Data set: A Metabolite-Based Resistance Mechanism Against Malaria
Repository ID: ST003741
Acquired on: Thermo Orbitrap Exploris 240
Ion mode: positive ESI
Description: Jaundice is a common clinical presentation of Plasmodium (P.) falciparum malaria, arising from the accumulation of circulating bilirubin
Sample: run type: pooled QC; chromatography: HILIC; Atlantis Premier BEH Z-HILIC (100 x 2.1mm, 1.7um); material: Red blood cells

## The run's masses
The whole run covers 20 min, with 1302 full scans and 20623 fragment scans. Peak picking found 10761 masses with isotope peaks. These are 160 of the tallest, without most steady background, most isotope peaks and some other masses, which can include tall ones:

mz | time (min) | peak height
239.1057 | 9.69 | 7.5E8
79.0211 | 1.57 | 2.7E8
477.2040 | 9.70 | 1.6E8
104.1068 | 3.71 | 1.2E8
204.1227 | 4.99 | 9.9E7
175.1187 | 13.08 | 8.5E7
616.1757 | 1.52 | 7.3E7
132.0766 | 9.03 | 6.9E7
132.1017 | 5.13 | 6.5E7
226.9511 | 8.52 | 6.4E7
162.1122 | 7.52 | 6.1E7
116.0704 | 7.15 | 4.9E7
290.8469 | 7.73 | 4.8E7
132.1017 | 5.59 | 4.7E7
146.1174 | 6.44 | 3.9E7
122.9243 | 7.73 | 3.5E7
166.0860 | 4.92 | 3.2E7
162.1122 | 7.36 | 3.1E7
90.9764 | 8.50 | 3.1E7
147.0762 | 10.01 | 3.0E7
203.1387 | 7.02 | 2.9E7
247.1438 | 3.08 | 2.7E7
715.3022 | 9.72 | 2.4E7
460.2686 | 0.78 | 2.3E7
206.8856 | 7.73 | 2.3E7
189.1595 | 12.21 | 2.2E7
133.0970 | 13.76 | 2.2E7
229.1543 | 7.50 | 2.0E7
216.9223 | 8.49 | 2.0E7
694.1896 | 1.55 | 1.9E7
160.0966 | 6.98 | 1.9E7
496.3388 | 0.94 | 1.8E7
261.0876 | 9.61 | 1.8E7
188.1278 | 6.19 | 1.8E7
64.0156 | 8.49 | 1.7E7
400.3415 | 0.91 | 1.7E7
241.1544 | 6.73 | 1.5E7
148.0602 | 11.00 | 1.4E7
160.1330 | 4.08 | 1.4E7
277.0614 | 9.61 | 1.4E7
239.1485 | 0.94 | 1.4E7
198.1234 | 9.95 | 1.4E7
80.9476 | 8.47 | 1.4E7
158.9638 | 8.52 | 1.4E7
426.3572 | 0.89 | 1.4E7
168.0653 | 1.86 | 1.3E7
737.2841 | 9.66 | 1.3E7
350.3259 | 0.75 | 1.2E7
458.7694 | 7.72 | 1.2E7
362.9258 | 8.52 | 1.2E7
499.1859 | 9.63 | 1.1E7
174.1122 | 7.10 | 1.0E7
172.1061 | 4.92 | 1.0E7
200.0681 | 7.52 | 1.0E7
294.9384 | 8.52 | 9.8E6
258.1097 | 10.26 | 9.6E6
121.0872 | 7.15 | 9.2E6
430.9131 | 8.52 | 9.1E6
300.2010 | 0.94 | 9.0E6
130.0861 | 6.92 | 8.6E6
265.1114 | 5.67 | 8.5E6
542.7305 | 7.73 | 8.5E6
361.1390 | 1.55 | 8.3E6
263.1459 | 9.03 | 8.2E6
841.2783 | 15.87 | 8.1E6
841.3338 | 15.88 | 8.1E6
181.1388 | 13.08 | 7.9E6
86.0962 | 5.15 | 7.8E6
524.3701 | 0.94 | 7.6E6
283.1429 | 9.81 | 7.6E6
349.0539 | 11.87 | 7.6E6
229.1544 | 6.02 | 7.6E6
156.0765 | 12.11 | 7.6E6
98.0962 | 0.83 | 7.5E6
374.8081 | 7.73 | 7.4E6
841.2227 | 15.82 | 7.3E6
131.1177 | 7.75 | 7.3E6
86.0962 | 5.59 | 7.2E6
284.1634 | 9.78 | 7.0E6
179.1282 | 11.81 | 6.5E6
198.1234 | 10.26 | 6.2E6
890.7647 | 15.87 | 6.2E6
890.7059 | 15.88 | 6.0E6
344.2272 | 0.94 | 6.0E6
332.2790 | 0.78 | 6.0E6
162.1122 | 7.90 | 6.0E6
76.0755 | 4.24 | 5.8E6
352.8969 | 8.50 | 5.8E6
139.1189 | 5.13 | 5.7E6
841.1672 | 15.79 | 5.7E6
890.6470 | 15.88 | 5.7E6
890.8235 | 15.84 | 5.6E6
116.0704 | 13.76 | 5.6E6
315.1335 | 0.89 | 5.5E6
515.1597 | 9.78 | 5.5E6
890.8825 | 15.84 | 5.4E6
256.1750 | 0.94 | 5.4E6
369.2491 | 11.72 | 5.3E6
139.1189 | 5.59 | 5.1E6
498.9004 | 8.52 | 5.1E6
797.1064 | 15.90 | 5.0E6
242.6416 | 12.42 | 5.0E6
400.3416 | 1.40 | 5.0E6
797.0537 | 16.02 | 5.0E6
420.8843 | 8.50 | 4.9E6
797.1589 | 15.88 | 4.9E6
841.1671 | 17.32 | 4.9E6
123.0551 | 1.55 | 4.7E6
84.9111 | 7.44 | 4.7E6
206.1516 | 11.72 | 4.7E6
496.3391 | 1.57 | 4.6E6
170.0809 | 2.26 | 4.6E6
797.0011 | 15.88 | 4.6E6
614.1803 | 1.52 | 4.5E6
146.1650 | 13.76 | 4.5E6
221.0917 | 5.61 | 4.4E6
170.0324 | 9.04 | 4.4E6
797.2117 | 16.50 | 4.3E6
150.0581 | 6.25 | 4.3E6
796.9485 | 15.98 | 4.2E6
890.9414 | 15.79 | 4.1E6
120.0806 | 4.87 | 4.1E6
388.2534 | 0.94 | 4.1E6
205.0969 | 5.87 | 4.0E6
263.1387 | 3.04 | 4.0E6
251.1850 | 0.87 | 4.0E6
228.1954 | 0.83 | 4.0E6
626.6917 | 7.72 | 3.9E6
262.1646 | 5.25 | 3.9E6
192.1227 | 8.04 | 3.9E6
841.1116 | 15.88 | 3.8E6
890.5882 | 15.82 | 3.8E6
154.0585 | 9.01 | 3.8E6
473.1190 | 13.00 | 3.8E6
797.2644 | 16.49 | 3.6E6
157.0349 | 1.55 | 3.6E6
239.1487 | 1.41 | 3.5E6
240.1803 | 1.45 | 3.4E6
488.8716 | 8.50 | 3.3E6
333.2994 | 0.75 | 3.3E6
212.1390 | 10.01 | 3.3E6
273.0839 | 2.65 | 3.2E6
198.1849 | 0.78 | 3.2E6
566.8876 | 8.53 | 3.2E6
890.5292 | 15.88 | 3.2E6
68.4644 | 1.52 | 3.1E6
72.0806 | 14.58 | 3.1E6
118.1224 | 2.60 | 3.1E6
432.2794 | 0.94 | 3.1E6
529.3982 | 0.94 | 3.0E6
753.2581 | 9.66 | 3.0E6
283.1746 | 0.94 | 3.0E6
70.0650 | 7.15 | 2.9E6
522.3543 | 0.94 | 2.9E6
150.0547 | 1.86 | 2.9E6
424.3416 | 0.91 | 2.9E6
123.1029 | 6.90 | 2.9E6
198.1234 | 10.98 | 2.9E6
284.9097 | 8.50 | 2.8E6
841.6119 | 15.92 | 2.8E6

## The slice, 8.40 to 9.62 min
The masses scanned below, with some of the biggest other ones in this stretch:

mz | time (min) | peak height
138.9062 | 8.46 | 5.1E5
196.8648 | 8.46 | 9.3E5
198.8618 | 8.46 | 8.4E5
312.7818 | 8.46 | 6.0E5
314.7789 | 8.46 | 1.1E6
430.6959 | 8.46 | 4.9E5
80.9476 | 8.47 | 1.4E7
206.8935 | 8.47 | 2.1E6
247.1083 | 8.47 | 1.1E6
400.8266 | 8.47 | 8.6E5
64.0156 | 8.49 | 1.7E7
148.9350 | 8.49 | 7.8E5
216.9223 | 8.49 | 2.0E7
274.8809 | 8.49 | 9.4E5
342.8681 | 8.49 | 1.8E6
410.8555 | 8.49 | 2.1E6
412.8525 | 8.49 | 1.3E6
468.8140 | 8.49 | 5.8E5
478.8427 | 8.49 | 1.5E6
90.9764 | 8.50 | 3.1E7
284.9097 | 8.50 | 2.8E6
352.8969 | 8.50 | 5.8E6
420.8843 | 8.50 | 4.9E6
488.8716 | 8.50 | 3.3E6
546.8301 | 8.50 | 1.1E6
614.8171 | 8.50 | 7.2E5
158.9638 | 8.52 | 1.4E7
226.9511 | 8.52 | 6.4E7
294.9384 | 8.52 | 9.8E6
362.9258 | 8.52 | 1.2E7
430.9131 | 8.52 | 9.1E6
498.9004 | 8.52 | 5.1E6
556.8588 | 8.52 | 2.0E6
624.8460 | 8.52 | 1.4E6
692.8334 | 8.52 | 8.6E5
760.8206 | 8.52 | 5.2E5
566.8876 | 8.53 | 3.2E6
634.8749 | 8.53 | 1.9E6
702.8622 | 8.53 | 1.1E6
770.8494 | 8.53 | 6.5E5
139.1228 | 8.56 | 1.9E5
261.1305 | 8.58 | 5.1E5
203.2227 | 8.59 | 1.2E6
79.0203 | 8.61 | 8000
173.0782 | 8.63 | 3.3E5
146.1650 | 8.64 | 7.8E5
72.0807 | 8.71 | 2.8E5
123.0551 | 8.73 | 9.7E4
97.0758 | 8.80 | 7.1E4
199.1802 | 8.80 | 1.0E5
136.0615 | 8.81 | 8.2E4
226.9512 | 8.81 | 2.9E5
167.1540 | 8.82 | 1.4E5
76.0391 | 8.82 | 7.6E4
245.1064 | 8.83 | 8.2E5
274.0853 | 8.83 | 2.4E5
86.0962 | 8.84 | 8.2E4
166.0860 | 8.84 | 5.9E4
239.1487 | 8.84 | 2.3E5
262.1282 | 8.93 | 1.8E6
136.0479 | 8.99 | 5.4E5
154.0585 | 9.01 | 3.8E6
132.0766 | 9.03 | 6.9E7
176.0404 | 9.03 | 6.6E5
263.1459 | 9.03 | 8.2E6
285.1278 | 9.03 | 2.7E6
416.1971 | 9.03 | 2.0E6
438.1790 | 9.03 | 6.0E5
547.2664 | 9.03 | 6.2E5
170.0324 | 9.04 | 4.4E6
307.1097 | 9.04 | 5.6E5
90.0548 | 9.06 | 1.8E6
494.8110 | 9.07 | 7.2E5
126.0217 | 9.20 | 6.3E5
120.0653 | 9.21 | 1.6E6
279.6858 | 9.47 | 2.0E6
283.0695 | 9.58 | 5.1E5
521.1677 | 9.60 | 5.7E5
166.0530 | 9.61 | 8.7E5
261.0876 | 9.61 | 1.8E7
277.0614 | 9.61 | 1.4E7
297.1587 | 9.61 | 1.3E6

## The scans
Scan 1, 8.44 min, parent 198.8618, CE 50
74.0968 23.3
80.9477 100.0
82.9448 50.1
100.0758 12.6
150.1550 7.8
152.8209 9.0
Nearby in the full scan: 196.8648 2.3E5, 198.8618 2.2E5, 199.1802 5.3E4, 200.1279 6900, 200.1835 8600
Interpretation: No confident match or formula.

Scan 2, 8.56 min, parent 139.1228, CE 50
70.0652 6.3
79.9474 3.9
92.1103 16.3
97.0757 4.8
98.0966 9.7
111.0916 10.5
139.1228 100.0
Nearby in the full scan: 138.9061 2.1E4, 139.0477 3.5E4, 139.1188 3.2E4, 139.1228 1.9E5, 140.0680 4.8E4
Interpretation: Mass differences fit C2H4 to 111.0916, C3H6 to 97.0757. Assigned product ions: 111.0916 C6H11N2+, 98.0966 C6H12N+. The ion is C8H15N2+. (p = 0.99)

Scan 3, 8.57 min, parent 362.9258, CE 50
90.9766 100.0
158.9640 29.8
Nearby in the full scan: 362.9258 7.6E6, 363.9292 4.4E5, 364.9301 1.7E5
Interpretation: Reads as salt cluster ion. (p = 0.94)

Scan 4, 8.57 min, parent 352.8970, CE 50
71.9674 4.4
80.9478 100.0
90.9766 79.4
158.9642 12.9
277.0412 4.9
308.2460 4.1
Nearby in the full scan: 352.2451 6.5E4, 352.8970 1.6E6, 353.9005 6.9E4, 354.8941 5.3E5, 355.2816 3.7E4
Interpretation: Reads as inorganic or metal-containing ion. (p = 0.80)

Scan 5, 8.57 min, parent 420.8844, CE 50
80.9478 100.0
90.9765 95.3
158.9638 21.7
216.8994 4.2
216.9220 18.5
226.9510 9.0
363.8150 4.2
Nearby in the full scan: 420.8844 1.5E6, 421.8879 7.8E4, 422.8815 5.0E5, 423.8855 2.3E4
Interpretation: Reads as inorganic or metal-containing ion. (p = 0.80)

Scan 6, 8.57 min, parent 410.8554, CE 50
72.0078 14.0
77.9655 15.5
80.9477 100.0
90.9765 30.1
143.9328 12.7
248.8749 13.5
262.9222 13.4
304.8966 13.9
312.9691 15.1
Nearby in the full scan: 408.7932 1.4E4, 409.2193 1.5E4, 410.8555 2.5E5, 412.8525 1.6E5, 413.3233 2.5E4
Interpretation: Reads as inorganic or metal-containing ion. (p = 0.65)

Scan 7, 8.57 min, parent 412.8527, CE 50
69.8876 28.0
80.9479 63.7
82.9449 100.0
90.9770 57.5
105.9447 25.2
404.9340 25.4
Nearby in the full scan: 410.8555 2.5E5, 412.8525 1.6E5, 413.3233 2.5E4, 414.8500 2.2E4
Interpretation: Reads as inorganic or metal-containing ion. This scan alone may not settle the call. (p = 0.78)

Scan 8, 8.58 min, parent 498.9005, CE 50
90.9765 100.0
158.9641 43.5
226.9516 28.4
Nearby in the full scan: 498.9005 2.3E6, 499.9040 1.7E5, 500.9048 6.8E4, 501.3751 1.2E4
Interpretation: Reads as salt cluster ion. (p = 0.96)

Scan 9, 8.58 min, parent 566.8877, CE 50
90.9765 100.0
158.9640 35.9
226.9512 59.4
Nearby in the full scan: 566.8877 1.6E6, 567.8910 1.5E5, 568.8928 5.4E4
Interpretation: Reads as salt cluster ion. (p = 0.80)

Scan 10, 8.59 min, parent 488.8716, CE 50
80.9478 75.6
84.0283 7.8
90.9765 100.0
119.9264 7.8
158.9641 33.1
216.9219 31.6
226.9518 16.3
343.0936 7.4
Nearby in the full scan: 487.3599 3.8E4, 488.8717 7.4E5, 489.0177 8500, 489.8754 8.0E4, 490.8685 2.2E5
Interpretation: Reads as inorganic or metal-containing ion. (p = 0.80)

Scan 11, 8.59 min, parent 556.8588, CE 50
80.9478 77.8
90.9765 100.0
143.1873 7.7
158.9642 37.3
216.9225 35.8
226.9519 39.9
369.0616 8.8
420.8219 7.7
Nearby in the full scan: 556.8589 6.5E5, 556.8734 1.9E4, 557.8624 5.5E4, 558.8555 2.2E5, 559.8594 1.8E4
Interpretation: Reads as inorganic or metal-containing ion. (p = 0.80)

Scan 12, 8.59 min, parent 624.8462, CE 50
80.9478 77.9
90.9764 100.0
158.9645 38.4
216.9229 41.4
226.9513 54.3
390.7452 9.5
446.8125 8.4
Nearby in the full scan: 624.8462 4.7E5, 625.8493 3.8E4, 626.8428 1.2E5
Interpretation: Reads as inorganic or metal-containing ion. (p = 0.80)

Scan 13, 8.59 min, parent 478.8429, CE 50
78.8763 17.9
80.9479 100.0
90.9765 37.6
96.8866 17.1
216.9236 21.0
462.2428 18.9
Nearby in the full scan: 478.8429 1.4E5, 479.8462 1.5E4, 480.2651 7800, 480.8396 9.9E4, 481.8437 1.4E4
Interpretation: Reads as inorganic or metal-containing ion. (p = 0.80)

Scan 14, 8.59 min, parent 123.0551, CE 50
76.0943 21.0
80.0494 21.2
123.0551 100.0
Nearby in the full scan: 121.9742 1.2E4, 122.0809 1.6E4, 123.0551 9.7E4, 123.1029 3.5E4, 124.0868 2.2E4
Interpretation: Mass differences fit HNCO to 80.0494. C6H7N2O+; most likely C6H6N2O as [M+H]+. No structure assigned. This scan alone may not settle the call. (p = 0.91)

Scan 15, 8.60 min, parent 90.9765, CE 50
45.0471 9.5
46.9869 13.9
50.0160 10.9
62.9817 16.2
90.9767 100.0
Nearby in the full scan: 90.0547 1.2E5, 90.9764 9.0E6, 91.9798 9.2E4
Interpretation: Reads as salt cluster ion. (p = 0.80)

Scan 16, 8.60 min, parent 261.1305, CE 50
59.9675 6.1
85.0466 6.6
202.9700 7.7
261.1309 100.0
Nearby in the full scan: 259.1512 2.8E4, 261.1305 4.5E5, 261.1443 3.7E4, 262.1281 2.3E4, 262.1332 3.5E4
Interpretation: Tentative composition C10H22NaO6+. This ion alone may not settle the call.

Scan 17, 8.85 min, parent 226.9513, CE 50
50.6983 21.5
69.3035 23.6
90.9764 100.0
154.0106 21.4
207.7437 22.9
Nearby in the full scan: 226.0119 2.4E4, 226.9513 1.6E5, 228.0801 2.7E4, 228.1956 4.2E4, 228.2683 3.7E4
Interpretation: Reads as salt cluster ion. This scan alone may not settle the call. (p = 0.78)

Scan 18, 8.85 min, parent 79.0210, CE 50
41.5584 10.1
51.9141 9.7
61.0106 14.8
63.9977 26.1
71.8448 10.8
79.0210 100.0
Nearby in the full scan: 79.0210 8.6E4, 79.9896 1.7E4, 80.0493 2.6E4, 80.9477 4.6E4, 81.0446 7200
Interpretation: Mass differences fit H2O to 61.0106. [M+H]+ of C2H6OS, probably Dimethyl sulfoxide, C[S+](C)[O-]. (p = 0.87). Likely class: Sulfoxides.
Ranked candidates for C2H6OS [M+H]+:
  0.87 Dimethyl sulfoxide, C[S+](C)[O-]
  0.04 2-Mercaptoethanol, OCCS
  0.09 something else

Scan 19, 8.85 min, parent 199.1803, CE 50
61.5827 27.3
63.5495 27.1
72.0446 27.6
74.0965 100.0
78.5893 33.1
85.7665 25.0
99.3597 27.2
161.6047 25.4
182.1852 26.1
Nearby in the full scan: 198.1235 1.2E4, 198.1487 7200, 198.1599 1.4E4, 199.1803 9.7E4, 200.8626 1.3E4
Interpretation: Assigned product ions: 74.0965 C4H12N+, 72.0446 C3H6NO+. C11H23N2O+; most likely C11H22N2O as [M+H]+. No structure assigned. Some main peaks are unassigned, so the spectrum may be mixed.

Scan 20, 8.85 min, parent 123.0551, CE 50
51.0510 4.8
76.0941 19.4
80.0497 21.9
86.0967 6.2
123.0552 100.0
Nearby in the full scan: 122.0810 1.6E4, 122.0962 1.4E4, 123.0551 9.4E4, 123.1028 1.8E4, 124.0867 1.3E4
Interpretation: Mass differences fit HNCO to 80.0497. C6H7N2O+; most likely C6H6N2O as [M+H]+. No structure assigned.

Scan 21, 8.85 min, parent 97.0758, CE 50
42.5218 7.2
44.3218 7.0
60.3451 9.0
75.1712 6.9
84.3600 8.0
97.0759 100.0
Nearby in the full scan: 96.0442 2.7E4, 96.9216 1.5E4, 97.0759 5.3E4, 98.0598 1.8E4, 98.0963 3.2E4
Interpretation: The ion is C5H9N2+. This scan alone may not settle the call.

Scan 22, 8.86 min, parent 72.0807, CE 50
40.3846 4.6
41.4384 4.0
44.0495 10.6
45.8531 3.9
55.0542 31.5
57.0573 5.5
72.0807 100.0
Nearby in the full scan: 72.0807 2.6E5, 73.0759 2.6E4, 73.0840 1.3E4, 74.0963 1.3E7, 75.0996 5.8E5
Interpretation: Mass differences fit NH3 to 55.0542, C2H4 to 44.0495. Assigned ions: 55.0542 C4H7+, 44.0495 C2H6N+. C4H10N+; most likely C4H9N as [M+H]+. No structure assigned. (p = 0.91).
Ranked candidates:
  0.21 Pyrrolidine, C1CCNC1 as [M+H]+
  0.05 1-amino-2-methylpropan-2-ol, CC(C)(O)CN as [M+H-H2O]+
  0.74 something else

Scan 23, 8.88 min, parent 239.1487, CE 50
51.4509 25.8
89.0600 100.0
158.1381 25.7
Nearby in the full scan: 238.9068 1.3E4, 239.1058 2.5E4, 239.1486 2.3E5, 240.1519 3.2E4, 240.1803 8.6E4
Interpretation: The ion is C10H23O6+. This scan alone may not settle the call. (p = 0.96).
Ranked candidates for C10H22O6 [M+H]+:
  0.42 pentaethylene glycol, OCCOCCOCCOCCOCCO
  0.58 something else

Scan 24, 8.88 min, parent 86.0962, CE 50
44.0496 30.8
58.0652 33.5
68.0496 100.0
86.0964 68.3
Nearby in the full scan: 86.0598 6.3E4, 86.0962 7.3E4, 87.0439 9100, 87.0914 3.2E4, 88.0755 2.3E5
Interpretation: Mass differences fit C2H4 to 58.0652, C3H6 to 44.0496. Assigned ions: 58.0652 C3H8N+, 44.0496 C2H6N+. C5H12N+; most likely C5H11N as [M+H]+. No structure assigned.

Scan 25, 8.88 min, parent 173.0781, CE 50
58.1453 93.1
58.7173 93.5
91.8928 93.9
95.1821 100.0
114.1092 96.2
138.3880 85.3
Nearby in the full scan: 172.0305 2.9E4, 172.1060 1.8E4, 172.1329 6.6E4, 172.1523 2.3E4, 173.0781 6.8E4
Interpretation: The ion is C6H14NaO4+. This ion alone may not settle the call. Some main peaks are unassigned, so the spectrum may be mixed.

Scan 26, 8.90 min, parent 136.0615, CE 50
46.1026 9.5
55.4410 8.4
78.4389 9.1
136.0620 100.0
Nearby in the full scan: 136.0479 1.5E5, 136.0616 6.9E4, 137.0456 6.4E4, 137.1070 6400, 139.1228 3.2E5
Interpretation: The ion is C5H6N5+. This scan alone may not settle the call. The spectrum may be mixed.

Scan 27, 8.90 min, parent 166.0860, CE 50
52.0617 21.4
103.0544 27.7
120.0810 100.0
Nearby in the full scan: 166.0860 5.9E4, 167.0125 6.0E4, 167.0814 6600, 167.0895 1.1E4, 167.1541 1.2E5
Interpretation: Mass differences fit CH2O2 to 120.0810. Assigned product ions: 120.0810 C8H10N+, 103.0544 C8H7+. C9H12NO2+; most likely C9H11NO2 as [M+H]+. No structure assigned. (p = 0.84).
Ranked candidates for C9H11NO2 [M+H]+:
  0.37 Phenylalanine, NC(Cc1ccccc1)C(=O)O
  0.63 something else

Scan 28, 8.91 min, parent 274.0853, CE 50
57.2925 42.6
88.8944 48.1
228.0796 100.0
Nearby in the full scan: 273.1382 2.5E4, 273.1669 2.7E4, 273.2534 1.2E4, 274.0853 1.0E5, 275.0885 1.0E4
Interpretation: Mass differences fit CH2O2 to 228.0796. Tentative composition C10H16N3O4S+. This scan alone may not settle the call. (p = 0.73)

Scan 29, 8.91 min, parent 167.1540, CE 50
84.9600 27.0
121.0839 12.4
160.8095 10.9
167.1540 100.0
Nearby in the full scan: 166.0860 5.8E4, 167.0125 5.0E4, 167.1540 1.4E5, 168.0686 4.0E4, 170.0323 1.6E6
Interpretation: Tentative composition C10H19N2+.

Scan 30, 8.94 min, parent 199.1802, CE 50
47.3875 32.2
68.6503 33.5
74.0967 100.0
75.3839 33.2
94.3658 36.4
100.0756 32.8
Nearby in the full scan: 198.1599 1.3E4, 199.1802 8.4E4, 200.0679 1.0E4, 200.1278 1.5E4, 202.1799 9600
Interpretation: Assigned ions: 100.0756 C5H10NO+, 74.0967 C4H12N+. C11H23N2O+; most likely C11H22N2O as [M+H]+. No structure assigned. Some main peaks are unassigned, so the spectrum may be mixed.

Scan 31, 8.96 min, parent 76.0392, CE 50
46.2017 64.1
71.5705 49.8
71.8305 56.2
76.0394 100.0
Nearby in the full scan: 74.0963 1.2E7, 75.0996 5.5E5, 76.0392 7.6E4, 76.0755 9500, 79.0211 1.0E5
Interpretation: Tentative composition C2H6NO2+. This scan alone may not settle the call. Some main peaks are unassigned, so the spectrum may be mixed.

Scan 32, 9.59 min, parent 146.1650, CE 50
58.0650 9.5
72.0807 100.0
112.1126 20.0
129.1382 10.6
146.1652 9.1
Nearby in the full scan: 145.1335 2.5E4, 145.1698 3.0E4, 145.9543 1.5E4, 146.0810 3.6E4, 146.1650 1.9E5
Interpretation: C7H19N3, seen as [M+H]+; assigned to spermidine, NCCCCNCCCN. (p = 0.91). Likely class: Organonitrogen compounds.
Ranked candidates for C7H19N3 [M+H]+:
  0.91 spermidine, NCCCCNCCCN
  0.09 something else

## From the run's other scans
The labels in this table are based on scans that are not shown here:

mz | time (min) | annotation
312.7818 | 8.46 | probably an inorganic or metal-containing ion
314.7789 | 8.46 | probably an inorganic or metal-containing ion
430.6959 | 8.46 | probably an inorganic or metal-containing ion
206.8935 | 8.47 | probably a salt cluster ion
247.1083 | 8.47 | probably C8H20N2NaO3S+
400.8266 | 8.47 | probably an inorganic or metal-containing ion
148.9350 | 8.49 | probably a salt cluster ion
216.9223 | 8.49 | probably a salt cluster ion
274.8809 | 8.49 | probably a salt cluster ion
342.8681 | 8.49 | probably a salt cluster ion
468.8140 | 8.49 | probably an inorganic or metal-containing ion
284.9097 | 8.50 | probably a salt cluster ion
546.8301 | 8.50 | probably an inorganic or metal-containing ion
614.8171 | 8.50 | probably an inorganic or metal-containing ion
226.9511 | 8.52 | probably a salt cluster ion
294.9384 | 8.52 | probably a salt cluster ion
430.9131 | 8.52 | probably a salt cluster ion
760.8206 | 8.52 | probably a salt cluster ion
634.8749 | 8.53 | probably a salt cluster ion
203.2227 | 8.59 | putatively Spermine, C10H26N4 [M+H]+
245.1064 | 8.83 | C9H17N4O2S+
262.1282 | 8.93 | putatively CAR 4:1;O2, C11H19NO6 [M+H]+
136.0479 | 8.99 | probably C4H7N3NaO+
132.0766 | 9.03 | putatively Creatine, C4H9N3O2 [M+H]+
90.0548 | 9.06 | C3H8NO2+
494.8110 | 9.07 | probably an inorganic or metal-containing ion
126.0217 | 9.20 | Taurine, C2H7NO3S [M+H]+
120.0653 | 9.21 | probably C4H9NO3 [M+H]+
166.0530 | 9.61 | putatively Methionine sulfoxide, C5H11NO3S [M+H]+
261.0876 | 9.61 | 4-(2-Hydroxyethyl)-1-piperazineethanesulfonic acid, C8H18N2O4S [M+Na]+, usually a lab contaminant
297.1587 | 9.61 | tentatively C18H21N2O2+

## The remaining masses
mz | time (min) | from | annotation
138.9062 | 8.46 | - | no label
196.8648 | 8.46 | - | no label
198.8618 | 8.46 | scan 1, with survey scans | probably an isotope peak of 196.8648
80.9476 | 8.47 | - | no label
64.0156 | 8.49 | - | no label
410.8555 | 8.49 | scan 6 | probably an inorganic or metal-containing ion
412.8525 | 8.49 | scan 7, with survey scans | probably an isotope peak of 410.8555
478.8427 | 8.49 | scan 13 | probably an inorganic or metal-containing ion
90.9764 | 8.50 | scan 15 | probably a salt cluster ion
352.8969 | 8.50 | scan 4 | probably an inorganic or metal-containing ion
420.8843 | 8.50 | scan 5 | probably an inorganic or metal-containing ion
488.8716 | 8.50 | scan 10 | probably an inorganic or metal-containing ion
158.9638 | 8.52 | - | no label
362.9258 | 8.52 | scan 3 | probably a salt cluster ion
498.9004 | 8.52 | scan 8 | probably a salt cluster ion
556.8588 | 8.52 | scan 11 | probably an inorganic or metal-containing ion
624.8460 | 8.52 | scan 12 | probably an inorganic or metal-containing ion
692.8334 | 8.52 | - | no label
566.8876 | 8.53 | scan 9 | probably a salt cluster ion
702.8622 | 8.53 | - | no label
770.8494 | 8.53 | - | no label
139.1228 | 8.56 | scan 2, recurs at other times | C8H15N2+ (perhaps background, or a peak's tail)
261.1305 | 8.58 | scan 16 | tentatively C10H22NaO6+
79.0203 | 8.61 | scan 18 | likely Dimethyl sulfoxide, C2H6OS [M+H]+, usually a lab contaminant
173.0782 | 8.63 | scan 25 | probably C6H14NaO4+ (the spectrum may be mixed)
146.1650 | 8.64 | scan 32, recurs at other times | spermidine, C7H19N3 [M+H]+ (perhaps background, or a peak's tail)
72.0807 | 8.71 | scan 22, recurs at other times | probably C4H9N [M+H]+ (perhaps background, or a peak's tail)
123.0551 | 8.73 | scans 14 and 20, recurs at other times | probably C6H6N2O [M+H]+ (perhaps background, or a peak's tail)
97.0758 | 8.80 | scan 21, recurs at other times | probably C5H9N2+ (perhaps background, or a peak's tail)
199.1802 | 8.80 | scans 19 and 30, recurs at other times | probably C11H22N2O [M+H]+ (the spectrum may be mixed) (perhaps background, or a peak's tail)
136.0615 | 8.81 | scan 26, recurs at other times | probably C5H6N5+ (the spectrum may be mixed) (perhaps background, or a peak's tail)
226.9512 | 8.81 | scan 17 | probably a salt cluster ion
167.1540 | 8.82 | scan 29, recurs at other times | tentatively C10H19N2+ (perhaps background, or a peak's tail)
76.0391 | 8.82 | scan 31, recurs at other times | tentatively C2H6NO2+ (the spectrum may be mixed) (perhaps background, or a peak's tail)
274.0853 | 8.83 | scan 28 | tentatively C10H16N3O4S+
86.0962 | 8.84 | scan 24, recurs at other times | probably C5H11N [M+H]+ (perhaps background, or a peak's tail)
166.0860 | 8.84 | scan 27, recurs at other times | probably C9H11NO2 [M+H]+ (perhaps background, or a peak's tail)
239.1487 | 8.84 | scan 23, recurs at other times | probably C10H23O6+ (perhaps background, or a peak's tail)
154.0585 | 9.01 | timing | probably [M+Na]+ of the molecule that gives 132.0766 (putatively Creatine)
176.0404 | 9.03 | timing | probably [M+2Na-H]+ of the molecule that gives 132.0766 (putatively Creatine)
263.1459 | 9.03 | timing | probably [2M+H]+ of the molecule that gives 132.0766 (putatively Creatine)
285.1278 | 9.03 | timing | probably [2M+Na]+ of the molecule that gives 132.0766 (putatively Creatine)
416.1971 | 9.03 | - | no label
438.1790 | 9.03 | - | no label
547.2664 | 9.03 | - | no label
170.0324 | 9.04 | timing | probably [M+K]+ of the molecule that gives 132.0766 (putatively Creatine)
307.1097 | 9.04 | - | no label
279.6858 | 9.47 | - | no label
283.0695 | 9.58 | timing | probably [M+2Na-H]+ of the molecule that gives 261.0876 (C8H18N2O4S), usually a lab contaminant
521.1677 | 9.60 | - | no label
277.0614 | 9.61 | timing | probably [M+K]+ of the molecule that gives 261.0876 (C8H18N2O4S), usually a lab contaminant

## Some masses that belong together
- At 9.03 min, 6 masses probably come from one molecule, putatively Creatine (C4H9N3O2): 132.0766 [M+H]+, 154.0585 [M+Na]+, 170.0324 [M+K]+, 176.0404 [M+2Na-H]+, 263.1459 [2M+H]+ and 285.1278 [2M+Na]+.
- At 9.61 min, 3 masses probably come from one molecule, 4-(2-Hydroxyethyl)-1-piperazineethanesulfonic acid (C8H18N2O4S), usually a lab contaminant: 261.0876 [M+Na]+, 277.0614 [M+K]+ and 283.0695 [M+2Na-H]+.